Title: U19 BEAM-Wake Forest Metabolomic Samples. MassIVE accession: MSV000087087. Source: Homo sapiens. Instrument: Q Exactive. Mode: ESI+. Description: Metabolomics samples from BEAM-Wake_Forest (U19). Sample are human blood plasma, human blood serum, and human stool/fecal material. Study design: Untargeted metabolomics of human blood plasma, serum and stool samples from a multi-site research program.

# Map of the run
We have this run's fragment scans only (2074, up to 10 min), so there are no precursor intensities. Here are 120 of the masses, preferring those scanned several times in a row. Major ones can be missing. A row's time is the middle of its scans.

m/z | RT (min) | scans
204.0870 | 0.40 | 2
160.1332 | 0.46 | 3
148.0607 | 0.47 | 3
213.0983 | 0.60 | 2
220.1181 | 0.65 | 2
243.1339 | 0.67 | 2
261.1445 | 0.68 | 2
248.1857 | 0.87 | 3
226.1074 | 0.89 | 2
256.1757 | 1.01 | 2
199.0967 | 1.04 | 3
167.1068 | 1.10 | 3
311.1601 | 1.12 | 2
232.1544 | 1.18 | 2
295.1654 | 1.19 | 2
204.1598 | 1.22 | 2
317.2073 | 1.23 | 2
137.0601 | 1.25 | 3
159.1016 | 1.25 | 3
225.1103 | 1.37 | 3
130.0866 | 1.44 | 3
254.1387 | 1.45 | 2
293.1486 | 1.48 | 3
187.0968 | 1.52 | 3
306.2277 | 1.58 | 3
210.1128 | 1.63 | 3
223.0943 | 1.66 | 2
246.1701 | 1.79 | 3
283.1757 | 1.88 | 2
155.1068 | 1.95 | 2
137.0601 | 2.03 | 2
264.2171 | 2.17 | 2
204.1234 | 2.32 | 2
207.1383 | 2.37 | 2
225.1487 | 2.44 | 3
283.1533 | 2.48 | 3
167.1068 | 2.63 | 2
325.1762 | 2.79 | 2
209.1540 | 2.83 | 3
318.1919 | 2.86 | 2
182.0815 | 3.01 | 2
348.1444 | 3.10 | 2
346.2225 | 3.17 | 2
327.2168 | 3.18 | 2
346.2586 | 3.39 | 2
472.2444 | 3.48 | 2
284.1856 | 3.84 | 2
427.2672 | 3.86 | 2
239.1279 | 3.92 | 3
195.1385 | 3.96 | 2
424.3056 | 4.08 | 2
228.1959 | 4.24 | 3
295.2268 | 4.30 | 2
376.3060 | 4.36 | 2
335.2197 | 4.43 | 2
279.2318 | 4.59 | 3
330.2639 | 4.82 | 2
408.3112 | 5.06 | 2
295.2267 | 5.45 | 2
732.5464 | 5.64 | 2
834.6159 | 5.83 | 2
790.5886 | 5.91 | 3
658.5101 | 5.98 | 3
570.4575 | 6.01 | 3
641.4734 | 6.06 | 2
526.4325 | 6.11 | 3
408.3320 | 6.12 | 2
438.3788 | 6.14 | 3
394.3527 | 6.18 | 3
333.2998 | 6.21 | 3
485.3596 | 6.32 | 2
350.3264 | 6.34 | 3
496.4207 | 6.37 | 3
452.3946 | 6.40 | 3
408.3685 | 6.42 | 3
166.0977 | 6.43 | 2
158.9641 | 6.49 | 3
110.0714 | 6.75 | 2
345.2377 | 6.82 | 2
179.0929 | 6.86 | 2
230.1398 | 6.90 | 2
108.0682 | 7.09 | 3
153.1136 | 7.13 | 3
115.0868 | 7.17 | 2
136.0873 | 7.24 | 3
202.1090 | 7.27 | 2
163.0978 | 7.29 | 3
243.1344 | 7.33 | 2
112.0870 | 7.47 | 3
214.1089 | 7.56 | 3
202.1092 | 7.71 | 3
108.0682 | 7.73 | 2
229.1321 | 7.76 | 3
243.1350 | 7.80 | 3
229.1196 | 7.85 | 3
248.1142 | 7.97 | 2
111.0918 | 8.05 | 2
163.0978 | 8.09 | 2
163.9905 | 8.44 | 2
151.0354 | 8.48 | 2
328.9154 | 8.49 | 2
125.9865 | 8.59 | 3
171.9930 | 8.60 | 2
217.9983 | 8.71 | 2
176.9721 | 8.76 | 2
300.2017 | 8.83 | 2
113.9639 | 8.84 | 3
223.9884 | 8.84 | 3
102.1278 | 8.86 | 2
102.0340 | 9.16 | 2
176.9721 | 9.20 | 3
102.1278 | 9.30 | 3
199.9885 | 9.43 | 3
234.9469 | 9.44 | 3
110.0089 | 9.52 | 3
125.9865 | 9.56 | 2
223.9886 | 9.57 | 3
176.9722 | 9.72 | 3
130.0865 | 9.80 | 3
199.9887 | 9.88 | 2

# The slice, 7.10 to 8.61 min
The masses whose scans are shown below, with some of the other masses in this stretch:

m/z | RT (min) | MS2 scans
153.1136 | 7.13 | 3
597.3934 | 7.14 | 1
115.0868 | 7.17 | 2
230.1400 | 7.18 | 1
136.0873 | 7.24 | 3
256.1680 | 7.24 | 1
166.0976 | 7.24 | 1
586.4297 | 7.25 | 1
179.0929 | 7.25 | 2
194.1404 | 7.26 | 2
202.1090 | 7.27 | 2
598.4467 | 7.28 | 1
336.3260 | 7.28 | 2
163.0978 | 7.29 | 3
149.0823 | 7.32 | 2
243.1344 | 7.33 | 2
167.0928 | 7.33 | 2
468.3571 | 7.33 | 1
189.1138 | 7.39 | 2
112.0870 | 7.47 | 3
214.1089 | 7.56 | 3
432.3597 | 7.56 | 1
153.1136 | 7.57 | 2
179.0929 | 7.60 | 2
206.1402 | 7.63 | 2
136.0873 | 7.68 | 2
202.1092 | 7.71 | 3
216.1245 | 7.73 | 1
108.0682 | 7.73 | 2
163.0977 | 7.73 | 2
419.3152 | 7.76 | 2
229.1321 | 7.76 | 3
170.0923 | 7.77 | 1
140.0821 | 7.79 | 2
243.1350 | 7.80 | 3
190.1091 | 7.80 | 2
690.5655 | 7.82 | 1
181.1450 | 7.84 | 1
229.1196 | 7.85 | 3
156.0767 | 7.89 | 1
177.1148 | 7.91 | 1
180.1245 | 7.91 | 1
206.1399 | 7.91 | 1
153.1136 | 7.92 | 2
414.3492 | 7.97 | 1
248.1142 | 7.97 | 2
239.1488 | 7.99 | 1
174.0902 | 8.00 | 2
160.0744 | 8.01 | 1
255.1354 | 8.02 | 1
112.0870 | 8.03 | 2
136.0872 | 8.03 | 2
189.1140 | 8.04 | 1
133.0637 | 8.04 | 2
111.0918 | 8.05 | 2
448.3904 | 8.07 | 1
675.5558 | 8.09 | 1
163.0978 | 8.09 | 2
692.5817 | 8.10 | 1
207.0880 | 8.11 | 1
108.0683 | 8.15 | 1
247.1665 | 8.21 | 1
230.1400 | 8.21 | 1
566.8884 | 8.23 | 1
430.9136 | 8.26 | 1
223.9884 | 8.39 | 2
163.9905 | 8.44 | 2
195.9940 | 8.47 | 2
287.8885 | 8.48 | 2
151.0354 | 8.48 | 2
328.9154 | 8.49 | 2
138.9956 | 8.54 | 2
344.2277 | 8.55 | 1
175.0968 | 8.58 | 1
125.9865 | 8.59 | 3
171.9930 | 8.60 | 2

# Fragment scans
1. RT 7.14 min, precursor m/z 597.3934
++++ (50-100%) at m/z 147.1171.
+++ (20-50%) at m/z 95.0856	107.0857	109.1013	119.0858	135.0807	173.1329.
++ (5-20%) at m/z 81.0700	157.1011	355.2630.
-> Ion formula C40H53O4+; adduct and structure open. Likely class: Prenol lipids.
Fragment ions:
- 355.2630 C24H35O2+
- 173.1329 C13H17+
- 157.1011 C12H13+
- 147.1171 C11H15+
- 135.0807 C9H11O+
- 119.0858 C9H11+
- 109.1013 C8H13+
- 107.0857 C8H11+
- 95.0856 C7H11+
- 81.0700 C6H9+

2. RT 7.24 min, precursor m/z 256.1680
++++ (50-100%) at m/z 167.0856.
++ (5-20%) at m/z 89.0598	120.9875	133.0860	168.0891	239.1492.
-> Candidate ion formulas, none certain: C10H27NO4P+, score 0.11. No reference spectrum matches.

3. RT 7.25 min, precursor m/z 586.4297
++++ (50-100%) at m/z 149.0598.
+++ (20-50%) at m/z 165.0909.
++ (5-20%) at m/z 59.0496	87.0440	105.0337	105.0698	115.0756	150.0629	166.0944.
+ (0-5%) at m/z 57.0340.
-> Tentatively CCCCCCCCCCCCCOCCOCCOCCOCCOCCOCCOC(=O)c1ccccc1 or a related isomer (C32H56O8, [M+NH4]+). Likely class: Benzene and substituted derivatives.
Fragment ions:
- 165.0909 C10H13O2+
- 149.0598 C9H9O2+
- 115.0756 C6H11O2+
- 105.0698 C8H9+
- 105.0337 C7H5O+
- 87.0440 C4H7O2+
- 59.0496 C3H7O+
- 57.0340 C3H5O+

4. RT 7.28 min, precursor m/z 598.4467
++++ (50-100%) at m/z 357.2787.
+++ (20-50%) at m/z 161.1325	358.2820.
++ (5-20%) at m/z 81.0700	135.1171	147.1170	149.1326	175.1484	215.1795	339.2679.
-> C37H60NO5+; most likely C37H56O5 as [M+NH4]+. No structure assigned.
Fragment ions:
- 357.2787 C24H37O2+
- 339.2679 C24H35O+
- 215.1795 C16H23+
- 175.1484 C13H19+
- 161.1325 C12H17+
- 149.1326 C11H17+
- 147.1170 C11H15+
- 135.1171 C10H15+
- 81.0700 C6H9+

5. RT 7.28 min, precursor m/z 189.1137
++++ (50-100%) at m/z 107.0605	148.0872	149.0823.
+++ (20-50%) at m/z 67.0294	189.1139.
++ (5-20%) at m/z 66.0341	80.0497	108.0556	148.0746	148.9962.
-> Best ion formula, uncertain: C10H13N4+.
Fragment ions:
- 189.1139 C10H13N4+ (precursor)
- 149.0823 C7H9N4+
- 148.0872 C8H10N3+
- 148.0746 C7H8N4+•
- 108.0556 C5H6N3+
- 107.0605 C6H7N2+
- 80.0497 C5H6N+
- 67.0294 C3H3N2+
- 66.0341 C4H4N+

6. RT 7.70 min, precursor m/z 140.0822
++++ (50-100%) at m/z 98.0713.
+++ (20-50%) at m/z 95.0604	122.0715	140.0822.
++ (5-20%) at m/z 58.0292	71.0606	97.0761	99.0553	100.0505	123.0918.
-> C6H10N3O+; most likely C6H9N3O as [M+H]+. No structure assigned.
Fragment ions:
- 140.0822 C6H10N3O+ (precursor)
- 122.0715 C6H8N3+
- 100.0505 C3H6N3O+
- 99.0553 C4H7N2O+
- 98.0713 C4H8N3+
- 97.0761 C5H9N2+
- 95.0604 C5H7N2+
- 71.0606 C3H7N2+
- 58.0292 C2H4NO+

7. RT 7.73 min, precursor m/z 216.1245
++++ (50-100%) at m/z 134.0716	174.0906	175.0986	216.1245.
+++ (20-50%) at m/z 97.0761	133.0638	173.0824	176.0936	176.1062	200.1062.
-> Ion formula C11H14N5+; adduct and structure open. A better scan would help confirm this.
Fragment ions:
- 216.1245 C11H14N5+ (precursor)
- 200.1062 C11H12N4+•
- 176.1062 C9H12N4+•
- 176.0936 C8H10N5+
- 175.0986 C9H11N4+
- 174.0906 C9H10N4+•
- 173.0824 C9H9N4+
- 134.0716 C7H8N3+
- 133.0638 C7H7N3+•
- 97.0761 C5H9N2+

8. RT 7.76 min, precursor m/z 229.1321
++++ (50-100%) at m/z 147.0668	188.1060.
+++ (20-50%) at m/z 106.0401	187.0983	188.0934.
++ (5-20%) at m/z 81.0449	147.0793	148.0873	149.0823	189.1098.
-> Small ions: 81.0449 C4H5N2+. No formula scored well. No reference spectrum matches.

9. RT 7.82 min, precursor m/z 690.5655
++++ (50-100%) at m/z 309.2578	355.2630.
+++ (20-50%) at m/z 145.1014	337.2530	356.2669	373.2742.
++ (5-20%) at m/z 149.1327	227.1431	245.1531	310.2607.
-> C42H76NO6+; most likely C42H72O6 as [M+NH4]+. No structure assigned. Likely class: Steroids and steroid derivatives.
Fragment ions:
- 373.2742 C24H37O3+
- 355.2630 C24H35O2+
- 337.2530 C24H33O+
- 309.2578 C23H33+
- 245.1531 C16H21O2+
- 227.1431 C16H19O+
- 149.1327 C11H17+
- 145.1014 C11H13+
Possible structures for C42H72O6 [M+NH4]+ (probability):
- CCCCCCCCC=CCCCCCCCC(=O)OC1CCC2(C)C(C1)CC(O)C1C2CC(O)C2(C)C(C(C)CCC(=O)O)CCC12: 0.12
- CCCCCCC(O)CCCCCCCCCCC(=O)OC1CCC2(C)C(CCC3C2CC(=O)C2(C)C(C(C)CCC(=O)O)CCC32)C1 (in silico): 0.05
- something else: 0.83

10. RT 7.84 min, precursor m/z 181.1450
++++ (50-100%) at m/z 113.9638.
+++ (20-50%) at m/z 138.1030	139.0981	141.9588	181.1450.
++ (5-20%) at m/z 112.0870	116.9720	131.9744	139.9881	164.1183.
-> Ion formula C9H17N4+; adduct and structure open. A better scan would help confirm this. Some main peaks are unassigned, so the spectrum may be mixed.

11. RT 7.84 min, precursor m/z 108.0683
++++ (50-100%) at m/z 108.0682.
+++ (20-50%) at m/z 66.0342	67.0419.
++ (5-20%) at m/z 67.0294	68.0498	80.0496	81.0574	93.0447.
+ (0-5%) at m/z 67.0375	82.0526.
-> Precursor loses HCN to 81.0574. Small ions: 93.0447 C5H5N2+, 80.0496 C5H6N+, 68.0498 C4H6N+, 67.0294 C3H3N2+, 66.0342 C4H4N+. No formula scored well. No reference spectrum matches.

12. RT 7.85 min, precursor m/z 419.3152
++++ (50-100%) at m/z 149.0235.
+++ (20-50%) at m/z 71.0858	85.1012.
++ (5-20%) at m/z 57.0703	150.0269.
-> Candidate ion formulas, none certain: C26H43O4+, score 0.90. The first would be C26H42O4 as [M+H]+. Assuming C26H43O4+: assigned ions: 149.0235 C8H5O3+, 85.1012 C6H13+, 71.0858 C5H11+, 57.0703 C4H9+. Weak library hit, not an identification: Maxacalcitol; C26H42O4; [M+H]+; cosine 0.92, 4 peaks.

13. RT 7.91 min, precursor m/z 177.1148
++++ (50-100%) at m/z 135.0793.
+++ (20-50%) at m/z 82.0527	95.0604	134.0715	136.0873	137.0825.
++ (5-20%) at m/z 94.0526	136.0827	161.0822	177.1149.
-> Small ions: 161.0822 C8H9N4+, 137.0825 C6H9N4+, 136.0873 C7H10N3+, 134.0715 C7H8N3+, 95.0604 C5H7N2+. No formula scored well. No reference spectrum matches.

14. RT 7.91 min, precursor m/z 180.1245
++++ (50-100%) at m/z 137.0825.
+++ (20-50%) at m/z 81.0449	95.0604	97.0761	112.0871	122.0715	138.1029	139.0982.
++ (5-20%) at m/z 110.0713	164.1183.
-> Best ion formula, uncertain: C8H14N5+.
Fragment ions:
- 139.0982 C6H11N4+
- 138.1029 C7H12N3+
- 137.0825 C6H9N4+
- 122.0715 C6H8N3+
- 112.0871 C5H10N3+
- 110.0713 C5H8N3+
- 97.0761 C5H9N2+
- 95.0604 C5H7N2+
- 81.0449 C4H5N2+

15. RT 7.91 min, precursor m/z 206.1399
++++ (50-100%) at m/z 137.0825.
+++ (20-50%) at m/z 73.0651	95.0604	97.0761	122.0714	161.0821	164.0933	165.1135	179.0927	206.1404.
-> Best ion formula, uncertain: C10H16N5+.
Fragment ions:
- 206.1404 C10H16N5+ (precursor)
- 165.1135 C8H13N4+
- 164.0933 C7H10N5+
- 161.0821 C8H9N4+
- 137.0825 C6H9N4+
- 122.0714 C6H8N3+
- 97.0761 C5H9N2+
- 95.0604 C5H7N2+

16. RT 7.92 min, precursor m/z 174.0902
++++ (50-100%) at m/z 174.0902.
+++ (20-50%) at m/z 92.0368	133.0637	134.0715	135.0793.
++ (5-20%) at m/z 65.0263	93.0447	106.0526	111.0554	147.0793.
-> Precursor loses HCN to 147.0793. Small ions: 134.0715 C7H8N3+. No formula scored well. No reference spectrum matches.

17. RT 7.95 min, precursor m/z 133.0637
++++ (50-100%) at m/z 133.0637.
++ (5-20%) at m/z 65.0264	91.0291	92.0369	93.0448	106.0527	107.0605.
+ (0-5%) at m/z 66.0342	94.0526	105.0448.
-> Precursor loses HCN to 106.0527. Small ions: 105.0448 C6H5N2+, 93.0448 C5H5N2+, 91.0291 C5H3N2+, 66.0342 C4H4N+. No formula scored well. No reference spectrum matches.

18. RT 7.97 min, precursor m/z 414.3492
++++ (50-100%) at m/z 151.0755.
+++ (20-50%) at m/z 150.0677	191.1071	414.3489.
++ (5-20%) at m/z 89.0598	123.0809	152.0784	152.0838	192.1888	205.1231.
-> Small ions: 123.0809 C8H11O+, 89.0598 C4H9O2+. Candidate ion formulas, none certain: C24H49NO2P+, score 0.11. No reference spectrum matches.

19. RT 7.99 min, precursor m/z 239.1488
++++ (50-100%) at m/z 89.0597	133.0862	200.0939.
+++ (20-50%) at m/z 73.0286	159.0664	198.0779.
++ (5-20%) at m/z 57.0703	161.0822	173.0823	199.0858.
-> Tentatively pentaethylene glycol, OCCOCCOCCOCCOCCO (C10H22O6, [M+H]+). Likely class: Organooxygen compounds.
Fragment ions:
- 133.0862 C6H13O3+
- 89.0597 C4H9O2+
- 73.0286 C3H5O2+
- 57.0703 C4H9+
Possible structures for C10H22O6 [M+H]+ (probability):
- pentaethylene glycol, OCCOCCOCCOCCOCCO: 0.60
- something else: 0.40

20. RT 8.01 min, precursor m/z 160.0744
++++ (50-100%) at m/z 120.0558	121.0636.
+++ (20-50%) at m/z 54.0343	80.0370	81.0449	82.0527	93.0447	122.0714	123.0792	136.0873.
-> Small ions: 120.0558 C6H6N3+, 93.0447 C5H5N2+, 54.0343 C3H4N+. No formula scored well. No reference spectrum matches.

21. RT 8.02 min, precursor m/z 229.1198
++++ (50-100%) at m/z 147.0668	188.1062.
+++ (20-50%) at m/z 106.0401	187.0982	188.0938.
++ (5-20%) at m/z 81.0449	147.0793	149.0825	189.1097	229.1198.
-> Best ion formula, uncertain: C11H13N6+.
Fragment ions:
- 229.1198 C11H13N6+ (precursor)
- 188.1062 C10H12N4+•
- 188.0938 C9H10N5+
- 187.0982 C10H11N4+
- 149.0825 C7H9N4+
- 147.0793 C8H9N3+•
- 147.0668 C7H7N4+
- 106.0401 C5H4N3+
- 81.0449 C4H5N2+

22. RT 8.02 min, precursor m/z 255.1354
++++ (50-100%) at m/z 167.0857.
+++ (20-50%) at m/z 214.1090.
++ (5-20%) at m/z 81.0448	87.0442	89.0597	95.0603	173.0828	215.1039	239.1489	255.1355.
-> Best ion formula, uncertain: C13H15N6+. This ion alone may not settle the call. Some main peaks are unassigned, so the spectrum may be mixed.

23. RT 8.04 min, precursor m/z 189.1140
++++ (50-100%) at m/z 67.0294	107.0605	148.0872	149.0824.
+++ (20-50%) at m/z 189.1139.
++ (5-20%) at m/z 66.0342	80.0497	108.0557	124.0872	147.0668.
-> Best ion formula, uncertain: C10H13N4+. A better scan would help confirm this.
Fragment ions:
- 189.1139 C10H13N4+ (precursor)
- 149.0824 C7H9N4+
- 148.0872 C8H10N3+
- 147.0668 C7H7N4+
- 124.0872 C6H10N3+
- 108.0557 C5H6N3+
- 107.0605 C6H7N2+
- 80.0497 C5H6N+
- 67.0294 C3H3N2+
- 66.0342 C4H4N+

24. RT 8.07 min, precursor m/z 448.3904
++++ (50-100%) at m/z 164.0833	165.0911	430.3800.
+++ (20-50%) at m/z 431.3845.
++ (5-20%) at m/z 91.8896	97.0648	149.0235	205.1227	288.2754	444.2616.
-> Precursor loses H2O to 430.3800. Small ions: 97.0648 C6H9O+. Candidate ion formulas, none certain: C27H50N3O2+, score 0.25. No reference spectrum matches.

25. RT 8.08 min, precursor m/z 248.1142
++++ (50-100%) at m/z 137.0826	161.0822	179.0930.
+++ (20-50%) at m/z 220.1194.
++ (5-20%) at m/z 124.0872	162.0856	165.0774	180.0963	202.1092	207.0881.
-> Best ion formula, uncertain: C11H14N5O2+.
Fragment ions:
- 220.1194 C10H14N5O+
- 207.0881 C9H11N4O2+
- 202.1092 C10H12N5+
- 179.0930 C8H11N4O+
- 165.0774 C7H9N4O+
- 161.0822 C8H9N4+
- 137.0826 C6H9N4+
- 124.0872 C6H10N3+

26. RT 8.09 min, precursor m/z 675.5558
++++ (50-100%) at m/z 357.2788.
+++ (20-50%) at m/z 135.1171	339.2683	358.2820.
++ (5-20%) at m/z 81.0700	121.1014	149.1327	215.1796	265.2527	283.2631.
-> C42H75O6+; most likely C42H74O6 as [M+H]+. No structure assigned. Likely class: Steroids and steroid derivatives.
Fragment ions:
- 357.2788 C24H37O2+
- 339.2683 C24H35O+
- 283.2631 C18H35O2+
- 265.2527 C18H33O+
- 215.1796 C16H23+
- 149.1327 C11H17+
- 135.1171 C10H15+
- 121.1014 C9H13+
- 81.0700 C6H9+
Possible structures for C42H74O6 [M+H]+ (probability):
- CCCCCCC(O)CCCCCCCCCCC(=O)OC1CCC2(C)C(CCC3C2CC(O)C2(C)C(C(C)CCC(=O)O)CCC32)C1 (in silico): 0.08
- CCCCCCC(O)CCCCCCCCCCC(=O)OC1CCC2(C)C(C1)CC(O)C1C2CCC2(C)C(C(C)CCC(=O)O)CCC12 (in silico): 0.06
- something else: 0.86

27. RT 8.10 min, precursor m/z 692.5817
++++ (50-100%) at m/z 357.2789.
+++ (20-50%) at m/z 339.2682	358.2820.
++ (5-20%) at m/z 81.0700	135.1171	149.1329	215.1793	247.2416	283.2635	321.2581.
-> Appears at about the same time as scan 26, and together they fit one molecule, C42H74O6, as [M+H]+ there and [M+NH4]+ here. That would make the ion C42H78NO6+.
Fragment ions:
- 357.2789 C24H37O2+
- 339.2682 C24H35O+
- 321.2581 C24H33+
- 283.2635 C18H35O2+
- 247.2416 C18H31+
- 215.1793 C16H23+
- 149.1329 C11H17+
- 135.1171 C10H15+
- 81.0700 C6H9+
Possible structures for C42H74O6 [M+NH4]+ (probability):
- CCCCCCC(O)CCCCCCCCCCC(=O)OC1CCC2(C)C(C1)CC(O)C1C2CCC2(C)C(C(C)CCC(=O)O)CCC12 (in silico): 0.05
- CCCCCCC(O)CCCCCCCCCCC(=O)OC1CCC2(C)C(CCC3C2CC(O)C2(C)C(C(C)CCC(=O)O)CCC32)C1 (in silico): 0.05
- something else: 0.90

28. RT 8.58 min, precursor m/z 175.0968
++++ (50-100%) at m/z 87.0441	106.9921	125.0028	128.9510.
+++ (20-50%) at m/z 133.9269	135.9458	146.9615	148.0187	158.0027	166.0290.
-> Best ion formula, uncertain: C8H15O4+. The call may need more than this one scan. Some main peaks are unassigned, so the spectrum may be mixed.

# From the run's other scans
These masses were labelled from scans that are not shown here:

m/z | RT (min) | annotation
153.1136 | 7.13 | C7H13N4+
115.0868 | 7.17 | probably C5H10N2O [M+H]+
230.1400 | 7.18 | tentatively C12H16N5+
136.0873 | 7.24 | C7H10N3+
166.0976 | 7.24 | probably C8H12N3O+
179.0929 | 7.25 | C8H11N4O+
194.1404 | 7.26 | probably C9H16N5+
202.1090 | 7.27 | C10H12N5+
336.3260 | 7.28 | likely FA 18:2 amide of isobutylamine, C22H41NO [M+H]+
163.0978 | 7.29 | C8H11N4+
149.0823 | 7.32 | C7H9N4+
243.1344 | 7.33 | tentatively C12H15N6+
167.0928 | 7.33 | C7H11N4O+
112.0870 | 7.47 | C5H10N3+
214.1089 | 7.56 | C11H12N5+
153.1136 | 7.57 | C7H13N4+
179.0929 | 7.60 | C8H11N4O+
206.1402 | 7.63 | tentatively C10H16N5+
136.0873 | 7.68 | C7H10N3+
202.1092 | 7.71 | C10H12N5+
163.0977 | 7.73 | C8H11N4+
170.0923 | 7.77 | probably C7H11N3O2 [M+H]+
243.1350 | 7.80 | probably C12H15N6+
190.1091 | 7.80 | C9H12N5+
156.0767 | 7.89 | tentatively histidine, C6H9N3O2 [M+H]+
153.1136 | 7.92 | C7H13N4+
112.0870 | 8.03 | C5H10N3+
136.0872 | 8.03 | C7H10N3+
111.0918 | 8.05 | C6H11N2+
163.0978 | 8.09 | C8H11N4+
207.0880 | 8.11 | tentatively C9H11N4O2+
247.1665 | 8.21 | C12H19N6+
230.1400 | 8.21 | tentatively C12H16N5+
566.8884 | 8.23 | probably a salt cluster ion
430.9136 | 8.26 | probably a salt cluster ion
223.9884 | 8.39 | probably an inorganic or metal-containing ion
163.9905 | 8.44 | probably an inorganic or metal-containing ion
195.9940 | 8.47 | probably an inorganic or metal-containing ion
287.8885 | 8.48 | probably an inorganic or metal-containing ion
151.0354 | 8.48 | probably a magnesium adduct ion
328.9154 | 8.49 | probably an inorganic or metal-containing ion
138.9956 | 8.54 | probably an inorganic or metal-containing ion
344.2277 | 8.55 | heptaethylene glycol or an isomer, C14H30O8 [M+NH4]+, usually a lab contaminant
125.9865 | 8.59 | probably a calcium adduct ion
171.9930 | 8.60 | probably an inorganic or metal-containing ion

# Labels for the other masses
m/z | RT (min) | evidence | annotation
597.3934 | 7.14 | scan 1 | C40H53O4+
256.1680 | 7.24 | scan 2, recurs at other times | unknown (perhaps background, or a peak's tail)
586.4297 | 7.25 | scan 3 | tentatively CCCCCCCCCCCCCOCCOCCOCCOCCOCCOCCOC(=O)c1ccccc1 or an isomer, C32H56O8 [M+NH4]+, usually a lab contaminant
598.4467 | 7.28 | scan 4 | probably C37H56O5 [M+NH4]+
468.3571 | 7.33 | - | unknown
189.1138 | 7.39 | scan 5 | tentatively C10H13N4+
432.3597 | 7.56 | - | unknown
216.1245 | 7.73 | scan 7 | probably C11H14N5+
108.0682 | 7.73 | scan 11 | unknown
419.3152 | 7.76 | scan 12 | unknown
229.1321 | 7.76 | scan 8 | unknown
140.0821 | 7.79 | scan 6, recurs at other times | probably C6H9N3O [M+H]+ (perhaps background, or a peak's tail)
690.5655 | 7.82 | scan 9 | probably C42H72O6 [M+NH4]+
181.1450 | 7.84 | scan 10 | probably C9H17N4+ (the spectrum may be mixed)
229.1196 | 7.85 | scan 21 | tentatively C11H13N6+
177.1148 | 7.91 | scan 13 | unknown
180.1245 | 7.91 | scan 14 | tentatively C8H14N5+
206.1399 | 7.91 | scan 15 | tentatively C10H16N5+
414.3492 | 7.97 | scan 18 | unknown
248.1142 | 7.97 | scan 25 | tentatively C11H14N5O2+
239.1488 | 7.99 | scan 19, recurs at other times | tentatively pentaethylene glycol, C10H22O6 [M+H]+, usually a lab contaminant (perhaps background, or a peak's tail)
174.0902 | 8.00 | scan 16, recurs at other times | unknown (perhaps background, or a peak's tail)
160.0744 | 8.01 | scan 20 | unknown
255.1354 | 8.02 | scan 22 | tentatively C13H15N6+ (the spectrum may be mixed)
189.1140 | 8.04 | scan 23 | tentatively C10H13N4+
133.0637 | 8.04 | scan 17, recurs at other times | unknown (perhaps background, or a peak's tail)
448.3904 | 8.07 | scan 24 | unknown
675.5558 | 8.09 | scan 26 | probably C42H74O6 [M+H]+
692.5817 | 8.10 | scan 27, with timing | probably [M+NH4]+ of the molecule that gives 675.5558 (C42H74O6)
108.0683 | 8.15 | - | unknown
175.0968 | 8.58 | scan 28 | tentatively C8H15O4+ (the spectrum may be mixed)

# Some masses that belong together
- At 8.09 min, 2 masses probably come from one molecule, C42H74O6: 675.5558 [M+H]+ and 692.5817 [M+NH4]+.